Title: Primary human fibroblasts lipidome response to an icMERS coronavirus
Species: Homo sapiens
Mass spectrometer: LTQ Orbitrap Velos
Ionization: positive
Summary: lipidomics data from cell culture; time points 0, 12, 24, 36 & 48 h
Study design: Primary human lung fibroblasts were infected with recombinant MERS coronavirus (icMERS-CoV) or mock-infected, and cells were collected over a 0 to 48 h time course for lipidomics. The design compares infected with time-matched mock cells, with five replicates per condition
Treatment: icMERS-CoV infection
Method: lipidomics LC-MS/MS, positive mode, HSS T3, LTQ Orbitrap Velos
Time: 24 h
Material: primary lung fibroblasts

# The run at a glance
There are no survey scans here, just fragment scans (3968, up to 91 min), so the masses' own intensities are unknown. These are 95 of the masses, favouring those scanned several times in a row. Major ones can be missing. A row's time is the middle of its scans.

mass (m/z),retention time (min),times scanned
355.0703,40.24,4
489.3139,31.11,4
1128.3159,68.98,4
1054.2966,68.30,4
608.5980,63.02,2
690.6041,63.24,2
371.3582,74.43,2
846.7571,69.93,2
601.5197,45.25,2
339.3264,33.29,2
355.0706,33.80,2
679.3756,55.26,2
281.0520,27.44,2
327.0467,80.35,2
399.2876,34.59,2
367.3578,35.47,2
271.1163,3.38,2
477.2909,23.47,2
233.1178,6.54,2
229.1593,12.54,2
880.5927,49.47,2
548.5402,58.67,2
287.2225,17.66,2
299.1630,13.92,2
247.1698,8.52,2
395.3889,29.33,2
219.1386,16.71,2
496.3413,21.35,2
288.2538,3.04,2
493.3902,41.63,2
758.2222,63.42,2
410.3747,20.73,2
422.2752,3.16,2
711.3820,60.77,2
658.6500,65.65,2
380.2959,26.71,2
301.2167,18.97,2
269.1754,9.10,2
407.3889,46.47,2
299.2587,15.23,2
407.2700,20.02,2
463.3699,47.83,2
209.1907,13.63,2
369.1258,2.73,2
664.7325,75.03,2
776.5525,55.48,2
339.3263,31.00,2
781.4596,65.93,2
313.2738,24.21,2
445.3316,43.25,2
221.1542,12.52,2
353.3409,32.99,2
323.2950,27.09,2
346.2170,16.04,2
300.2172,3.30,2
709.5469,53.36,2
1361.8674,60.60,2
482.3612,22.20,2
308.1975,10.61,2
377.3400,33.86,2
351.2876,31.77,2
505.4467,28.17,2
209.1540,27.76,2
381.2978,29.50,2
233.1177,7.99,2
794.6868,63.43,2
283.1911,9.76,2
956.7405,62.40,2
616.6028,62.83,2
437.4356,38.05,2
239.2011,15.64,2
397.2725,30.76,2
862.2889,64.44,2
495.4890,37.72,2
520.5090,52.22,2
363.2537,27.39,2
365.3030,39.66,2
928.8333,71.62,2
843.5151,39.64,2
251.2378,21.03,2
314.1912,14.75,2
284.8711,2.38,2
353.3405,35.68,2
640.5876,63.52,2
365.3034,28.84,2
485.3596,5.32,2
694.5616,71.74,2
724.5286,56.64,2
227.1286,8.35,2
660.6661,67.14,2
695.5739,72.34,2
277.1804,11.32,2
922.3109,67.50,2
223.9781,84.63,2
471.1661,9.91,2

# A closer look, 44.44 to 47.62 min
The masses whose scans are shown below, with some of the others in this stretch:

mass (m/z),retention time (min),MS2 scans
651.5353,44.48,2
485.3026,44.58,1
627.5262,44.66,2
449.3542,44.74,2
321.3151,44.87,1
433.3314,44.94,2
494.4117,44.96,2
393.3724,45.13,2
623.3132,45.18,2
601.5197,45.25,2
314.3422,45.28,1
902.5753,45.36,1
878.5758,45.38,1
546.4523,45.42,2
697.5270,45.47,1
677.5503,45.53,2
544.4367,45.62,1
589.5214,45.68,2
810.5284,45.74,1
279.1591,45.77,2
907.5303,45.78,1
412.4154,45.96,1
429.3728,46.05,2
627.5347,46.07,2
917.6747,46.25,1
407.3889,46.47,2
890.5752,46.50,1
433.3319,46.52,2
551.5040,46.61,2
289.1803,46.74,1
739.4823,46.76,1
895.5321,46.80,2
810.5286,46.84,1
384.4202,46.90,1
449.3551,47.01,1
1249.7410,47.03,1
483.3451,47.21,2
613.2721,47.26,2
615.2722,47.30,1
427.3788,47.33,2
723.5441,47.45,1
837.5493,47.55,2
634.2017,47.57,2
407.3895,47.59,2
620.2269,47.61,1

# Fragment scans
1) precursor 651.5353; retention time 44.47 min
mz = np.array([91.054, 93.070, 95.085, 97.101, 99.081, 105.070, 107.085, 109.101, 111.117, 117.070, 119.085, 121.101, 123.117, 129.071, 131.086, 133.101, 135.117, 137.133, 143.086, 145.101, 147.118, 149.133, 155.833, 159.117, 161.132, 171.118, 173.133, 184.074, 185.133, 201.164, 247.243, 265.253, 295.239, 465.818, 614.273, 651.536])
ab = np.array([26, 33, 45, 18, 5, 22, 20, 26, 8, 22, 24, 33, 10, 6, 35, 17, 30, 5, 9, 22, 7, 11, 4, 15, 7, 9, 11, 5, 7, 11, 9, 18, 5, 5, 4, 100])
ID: Likely formula C43H72O5 ([M+H-H2O]+, ion C43H71O4+). Class: Glycerolipids.
Peak assignments: m/z 91.054 C7H7+; m/z 93.070 C7H9+; m/z 95.085 C7H11+; m/z 97.101 C7H13+; m/z 99.081 C6H11O+; m/z 105.070 C8H9+; m/z 107.085 C8H11+; m/z 109.101 C8H13+; m/z 111.117 C8H15+; m/z 117.070 C9H9+; m/z 119.085 C9H11+; m/z 121.101 C9H13+; m/z 123.117 C9H15+; m/z 129.071 C10H9+; m/z 131.086 C10H11+; m/z 133.101 C10H13+; m/z 135.117 C10H15+; m/z 137.133 C10H17+; m/z 143.086 C11H11+; m/z 145.101 C11H13+; m/z 147.118 C11H15+; m/z 149.133 C11H17+; m/z 159.117 C12H15+; m/z 161.132 C12H17+; m/z 171.118 C13H15+; m/z 173.133 C13H17+; m/z 185.133 C14H17+; m/z 201.164 C15H21+; m/z 247.243 C18H31+; m/z 265.253 C18H33O+; m/z 651.536 C43H71O4+ (precursor)

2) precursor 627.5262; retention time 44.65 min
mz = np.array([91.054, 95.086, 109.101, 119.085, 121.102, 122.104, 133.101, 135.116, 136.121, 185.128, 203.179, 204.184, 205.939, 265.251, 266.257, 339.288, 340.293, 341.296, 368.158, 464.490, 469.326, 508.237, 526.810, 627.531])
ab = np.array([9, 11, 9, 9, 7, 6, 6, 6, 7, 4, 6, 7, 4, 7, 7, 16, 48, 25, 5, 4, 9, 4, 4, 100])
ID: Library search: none. No formula scored well. Small ions: 135.116 C10H15+, 133.101 C10H13+, 121.102 C9H13+, 119.085 C9H11+, 109.101 C8H13+, 95.086 C7H11+, 91.054 C7H7+.

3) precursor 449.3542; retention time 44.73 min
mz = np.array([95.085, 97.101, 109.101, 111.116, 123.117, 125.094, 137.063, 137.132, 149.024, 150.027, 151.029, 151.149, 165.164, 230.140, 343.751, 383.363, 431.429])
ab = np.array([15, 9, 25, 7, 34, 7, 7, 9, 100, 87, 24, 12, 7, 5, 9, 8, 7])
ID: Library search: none. No formula scored well. Small ions: 165.164 C12H21+, 151.149 C11H19+, 137.132 C10H17+, 123.117 C9H15+, 111.116 C8H15+, 109.101 C8H13+, 97.101 C7H13+, 95.085 C7H11+.

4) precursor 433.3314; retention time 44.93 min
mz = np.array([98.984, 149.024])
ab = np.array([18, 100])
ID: Ion formula probably C27H45O4+.
Ranked candidates for C27H44O4 [M+H]+: 2-O-decyl 1-O-nonyl benzene-1,2-dicarboxylate, CCCCCCCCCCOC(=O)c1ccccc1C(=O)OCCCCCCCCC 16%; not listed 84%
Peak assignments: m/z 149.024 C8H5O3+

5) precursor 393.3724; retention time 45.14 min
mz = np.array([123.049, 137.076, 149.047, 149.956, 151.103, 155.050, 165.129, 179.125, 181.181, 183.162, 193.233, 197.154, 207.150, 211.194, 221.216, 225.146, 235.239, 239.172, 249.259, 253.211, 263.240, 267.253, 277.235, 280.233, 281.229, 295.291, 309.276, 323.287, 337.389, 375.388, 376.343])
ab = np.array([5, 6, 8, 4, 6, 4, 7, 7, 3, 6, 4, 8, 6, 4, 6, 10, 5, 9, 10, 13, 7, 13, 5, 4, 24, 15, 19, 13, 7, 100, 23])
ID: Ion formula probably C26H49O2+. A better scan would help confirm this. Much of the strong signal is not assigned to this ion.

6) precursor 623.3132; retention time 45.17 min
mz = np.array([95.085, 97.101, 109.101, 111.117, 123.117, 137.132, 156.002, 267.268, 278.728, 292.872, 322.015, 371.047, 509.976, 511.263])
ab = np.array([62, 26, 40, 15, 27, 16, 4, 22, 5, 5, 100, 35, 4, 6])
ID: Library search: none. No formula scored well. Small ions: 137.132 C10H17+, 123.117 C9H15+, 111.117 C8H15+, 109.101 C8H13+, 97.101 C7H13+, 95.085 C7H11+.

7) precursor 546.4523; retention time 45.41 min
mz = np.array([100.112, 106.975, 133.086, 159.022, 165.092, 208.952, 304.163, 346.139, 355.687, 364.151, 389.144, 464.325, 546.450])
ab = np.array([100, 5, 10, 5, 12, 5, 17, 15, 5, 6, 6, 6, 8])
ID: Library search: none. Candidate ion formulas, none certain: C34H60NO4+, score 0.65. Assuming C34H60NO4+: peaks explained: 165.092 C10H13O2+, 100.112 C6H14N+.

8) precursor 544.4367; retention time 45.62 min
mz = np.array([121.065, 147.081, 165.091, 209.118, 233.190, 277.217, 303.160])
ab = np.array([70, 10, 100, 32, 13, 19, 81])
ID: The ion is C34H58NO4+.
Peak assignments: m/z 121.065 C8H9O+; m/z 147.081 C10H11O+; m/z 165.091 C10H13O2+; m/z 209.118 C12H17O3+; m/z 233.190 C16H25O+; m/z 277.217 C18H29O2+; m/z 303.160 C18H23O4+

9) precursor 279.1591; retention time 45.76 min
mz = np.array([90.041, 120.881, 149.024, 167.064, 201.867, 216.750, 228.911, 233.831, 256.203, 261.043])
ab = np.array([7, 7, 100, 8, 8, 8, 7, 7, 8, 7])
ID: Likely formula C16H22O4 ([M+H]+, ion C16H23O4+). Class: Benzene and substituted derivatives.
Ranked candidates for C16H22O4 [M+H]+: Octyl hydrogen phthalate, CCCCCCCCOC(=O)c1ccccc1C(=O)O 21%; Diisobutyl phthalate, CC(C)COC(=O)c1ccccc1C(=O)OCC(C)C 6%; Dibutyl phthalate, CCCCOC(=O)c1ccccc1C(=O)OCCCC 4%; not listed 69%
Peak assignments: m/z 149.024 C8H5O3+

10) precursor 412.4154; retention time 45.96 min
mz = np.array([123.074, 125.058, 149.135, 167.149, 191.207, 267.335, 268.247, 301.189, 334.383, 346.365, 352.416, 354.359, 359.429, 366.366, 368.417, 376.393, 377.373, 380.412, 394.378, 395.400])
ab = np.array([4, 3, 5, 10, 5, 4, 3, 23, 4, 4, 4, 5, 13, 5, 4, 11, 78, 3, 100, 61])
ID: Ion formula probably C26H54NO2+.

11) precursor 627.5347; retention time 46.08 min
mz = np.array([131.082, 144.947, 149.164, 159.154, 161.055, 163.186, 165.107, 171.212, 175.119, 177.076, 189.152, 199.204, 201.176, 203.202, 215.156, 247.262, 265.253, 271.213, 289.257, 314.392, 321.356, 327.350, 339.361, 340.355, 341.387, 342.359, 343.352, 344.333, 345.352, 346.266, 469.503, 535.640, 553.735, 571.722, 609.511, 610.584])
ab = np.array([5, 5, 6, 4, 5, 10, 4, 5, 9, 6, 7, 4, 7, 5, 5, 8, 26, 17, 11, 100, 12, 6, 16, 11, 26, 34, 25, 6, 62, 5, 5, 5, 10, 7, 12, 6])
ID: Ion formula probably C41H71O4+. Much of the strong signal is not assigned to this ion.

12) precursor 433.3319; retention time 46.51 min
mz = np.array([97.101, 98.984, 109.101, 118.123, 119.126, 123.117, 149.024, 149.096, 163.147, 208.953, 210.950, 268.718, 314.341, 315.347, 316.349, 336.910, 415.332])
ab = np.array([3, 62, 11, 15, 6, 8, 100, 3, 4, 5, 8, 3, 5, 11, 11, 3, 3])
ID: Ion formula probably C27H45O4+.
Ranked candidates for C27H44O4 [M+H]+: 2-O-decyl 1-O-nonyl benzene-1,2-dicarboxylate, CCCCCCCCCCOC(=O)c1ccccc1C(=O)OCCCCCCCCC 16%; not listed 84%
Peak assignments: m/z 109.101 C8H13+; m/z 123.117 C9H15+; m/z 149.024 C8H5O3+

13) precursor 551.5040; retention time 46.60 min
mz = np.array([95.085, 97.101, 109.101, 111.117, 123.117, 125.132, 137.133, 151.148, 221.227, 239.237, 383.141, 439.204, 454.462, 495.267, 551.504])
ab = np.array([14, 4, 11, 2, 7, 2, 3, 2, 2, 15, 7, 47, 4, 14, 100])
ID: The ion is C35H67O4+. A better scan would help confirm this.

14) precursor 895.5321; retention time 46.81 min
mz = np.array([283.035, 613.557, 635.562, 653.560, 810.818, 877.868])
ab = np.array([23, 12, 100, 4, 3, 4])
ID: Likely formula C46H81O13P ([M+Na]+, ion C46H81NaO13P+). Class: Glycerophospholipids. A better scan would help confirm this.
Peak assignments: m/z 283.035 C10H13NaO6P+; m/z 613.557 C41H73O3+; m/z 635.562 C40H75O5+

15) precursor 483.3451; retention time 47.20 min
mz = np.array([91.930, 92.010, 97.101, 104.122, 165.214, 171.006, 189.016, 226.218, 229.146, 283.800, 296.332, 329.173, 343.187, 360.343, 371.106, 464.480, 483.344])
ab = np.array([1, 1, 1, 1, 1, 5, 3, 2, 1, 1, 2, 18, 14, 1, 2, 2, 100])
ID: Likely formula C29H48O4 ([M+Na]+, ion C29H48NaO4+). Class: Benzene and substituted derivatives.
Ranked candidates for C29H48O4 [M+Na]+: 1-O-decyl 2-O-undecyl benzene-1,2-dicarboxylate, CCCCCCCCCCCOC(=O)c1ccccc1C(=O)OCCCCCCCCCC 27%; 1-O-decyl 2-O-(9-methyldecyl) benzene-1,2-dicarboxylate, CCCCCCCCCCOC(=O)c1ccccc1C(=O)OCCCCCCCCC(C)C 10%; CC(C)CCCCCCCCOC(=O)c1ccccc1C(=O)OCCCCCCCC(C)C 7%; 2-O-(8-methylnonyl) 1-O-undecyl benzene-1,2-dicarboxylate, CCCCCCCCCCCOC(=O)c1ccccc1C(=O)OCCCCCCCC(C)C 5%; not listed 51%
Peak assignments: m/z 97.101 C7H13+; m/z 189.016 C8H6NaO4+; m/z 329.173 C18H26NaO4+; m/z 343.187 C19H28NaO4+; m/z 483.344 C29H48NaO4+ (precursor)

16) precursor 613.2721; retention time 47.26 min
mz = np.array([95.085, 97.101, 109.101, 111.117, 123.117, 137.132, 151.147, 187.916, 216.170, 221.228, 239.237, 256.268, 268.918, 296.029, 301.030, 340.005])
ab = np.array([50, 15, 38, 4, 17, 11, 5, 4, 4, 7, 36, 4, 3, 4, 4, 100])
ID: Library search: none. No formula scored well. Small ions: 137.132 C10H17+, 123.117 C9H15+, 109.101 C8H13+, 97.101 C7H13+, 95.085 C7H11+.

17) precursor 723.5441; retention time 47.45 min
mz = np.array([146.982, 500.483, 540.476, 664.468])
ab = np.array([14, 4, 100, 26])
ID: Lipid SM 34:2;O2 (C39H77N2O6P, [M+Na]+); chains and positions are not fixed.
Peak assignments: m/z 146.982 C2H5NaO4P+; m/z 664.468 C36H68NNaO6P+ (loss of C3H9N)

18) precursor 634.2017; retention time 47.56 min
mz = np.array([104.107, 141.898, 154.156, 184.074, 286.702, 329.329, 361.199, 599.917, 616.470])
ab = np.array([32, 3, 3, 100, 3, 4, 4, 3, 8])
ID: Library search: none. Candidate ion formulas, none certain: C30H33N3NaO11+, score 0.16. Small ions: 104.107 C5H14NO+.

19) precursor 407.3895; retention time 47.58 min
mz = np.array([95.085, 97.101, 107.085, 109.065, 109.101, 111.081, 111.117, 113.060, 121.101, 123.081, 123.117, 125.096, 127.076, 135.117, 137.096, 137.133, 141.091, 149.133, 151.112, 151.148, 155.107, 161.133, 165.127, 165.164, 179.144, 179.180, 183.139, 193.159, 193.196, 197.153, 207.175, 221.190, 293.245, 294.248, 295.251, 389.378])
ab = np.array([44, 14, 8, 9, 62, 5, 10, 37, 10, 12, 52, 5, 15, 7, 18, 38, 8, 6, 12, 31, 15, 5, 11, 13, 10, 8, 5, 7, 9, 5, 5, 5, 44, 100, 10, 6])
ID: Likely formula C27H50O2 ([M+H]+, ion C27H51O2+).
Ranked candidates for C27H50O2 [M+H]+: CCCCCCCCCCCCCCCCCCCCCCC1=CC(C)OC1=O (in silico) 7%; not listed 93%
Peak assignments: m/z 95.085 C7H11+; m/z 97.101 C7H13+; m/z 107.085 C8H11+; m/z 109.065 C7H9O+; m/z 109.101 C8H13+; m/z 111.081 C7H11O+; m/z 111.117 C8H15+; m/z 113.060 C6H9O2+; m/z 121.101 C9H13+; m/z 123.081 C8H11O+; m/z 123.117 C9H15+; m/z 125.096 C8H13O+; m/z 127.076 C7H11O2+; m/z 135.117 C10H15+; m/z 137.096 C9H13O+; m/z 137.133 C10H17+; m/z 141.091 C8H13O2+; m/z 149.133 C11H17+; m/z 151.112 C10H15O+; m/z 151.148 C11H19+; m/z 155.107 C9H15O2+; m/z 161.133 C12H17+; m/z 165.127 C11H17O+; m/z 165.164 C12H21+; m/z 179.144 C12H19O+; m/z 179.180 C13H23+; m/z 183.139 C11H19O2+; m/z 193.159 C13H21O+; m/z 193.196 C14H25+; m/z 197.153 C12H21O2+; m/z 207.175 C14H23O+; m/z 221.190 C15H25O+; m/z 389.378 C27H49O+ (loss of H2O)

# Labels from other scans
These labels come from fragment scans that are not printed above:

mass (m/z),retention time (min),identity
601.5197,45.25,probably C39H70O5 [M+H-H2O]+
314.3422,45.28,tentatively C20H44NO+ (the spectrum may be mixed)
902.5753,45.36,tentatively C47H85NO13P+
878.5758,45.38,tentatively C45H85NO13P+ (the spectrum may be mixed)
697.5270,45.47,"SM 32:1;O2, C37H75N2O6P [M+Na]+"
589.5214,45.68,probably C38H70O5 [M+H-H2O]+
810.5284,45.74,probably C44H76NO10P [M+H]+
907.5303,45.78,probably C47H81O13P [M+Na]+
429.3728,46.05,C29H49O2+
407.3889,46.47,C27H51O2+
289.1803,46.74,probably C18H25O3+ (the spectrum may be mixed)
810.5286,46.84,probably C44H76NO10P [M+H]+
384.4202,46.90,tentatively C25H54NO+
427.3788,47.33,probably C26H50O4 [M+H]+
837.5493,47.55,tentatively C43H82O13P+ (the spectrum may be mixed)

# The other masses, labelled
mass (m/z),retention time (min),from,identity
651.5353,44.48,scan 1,probably C43H72O5 [M+H-H2O]+
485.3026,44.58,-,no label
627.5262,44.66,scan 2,no label
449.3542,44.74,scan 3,no label
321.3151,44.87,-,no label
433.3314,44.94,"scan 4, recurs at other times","tentatively C27H45O4+ (perhaps background, or a peak's tail)"
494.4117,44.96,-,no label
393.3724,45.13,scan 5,tentatively C26H49O2+ (the spectrum may be mixed)
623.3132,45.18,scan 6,no label
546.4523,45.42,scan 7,no label
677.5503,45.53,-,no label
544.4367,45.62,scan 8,C34H58NO4+
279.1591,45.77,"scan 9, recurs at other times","probably C16H22O4 [M+H]+ (perhaps background, or a peak's tail)"
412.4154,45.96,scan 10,tentatively C26H54NO2+
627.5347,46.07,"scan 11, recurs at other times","tentatively C41H71O4+ (the spectrum may be mixed) (perhaps background, or a peak's tail)"
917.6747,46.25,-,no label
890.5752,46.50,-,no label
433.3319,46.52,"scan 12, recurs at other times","tentatively C27H45O4+ (perhaps background, or a peak's tail)"
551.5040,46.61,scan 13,probably C35H67O4+
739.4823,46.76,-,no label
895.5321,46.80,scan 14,probably C46H81O13P [M+Na]+
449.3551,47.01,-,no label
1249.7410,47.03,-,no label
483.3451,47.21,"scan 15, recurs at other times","probably C29H48O4 [M+Na]+ (perhaps background, or a peak's tail)"
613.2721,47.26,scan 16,no label
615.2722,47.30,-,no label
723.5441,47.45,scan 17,"SM 34:2;O2, C39H77N2O6P [M+Na]+"
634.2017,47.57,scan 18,no label
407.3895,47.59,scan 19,probably C27H50O2 [M+H]+
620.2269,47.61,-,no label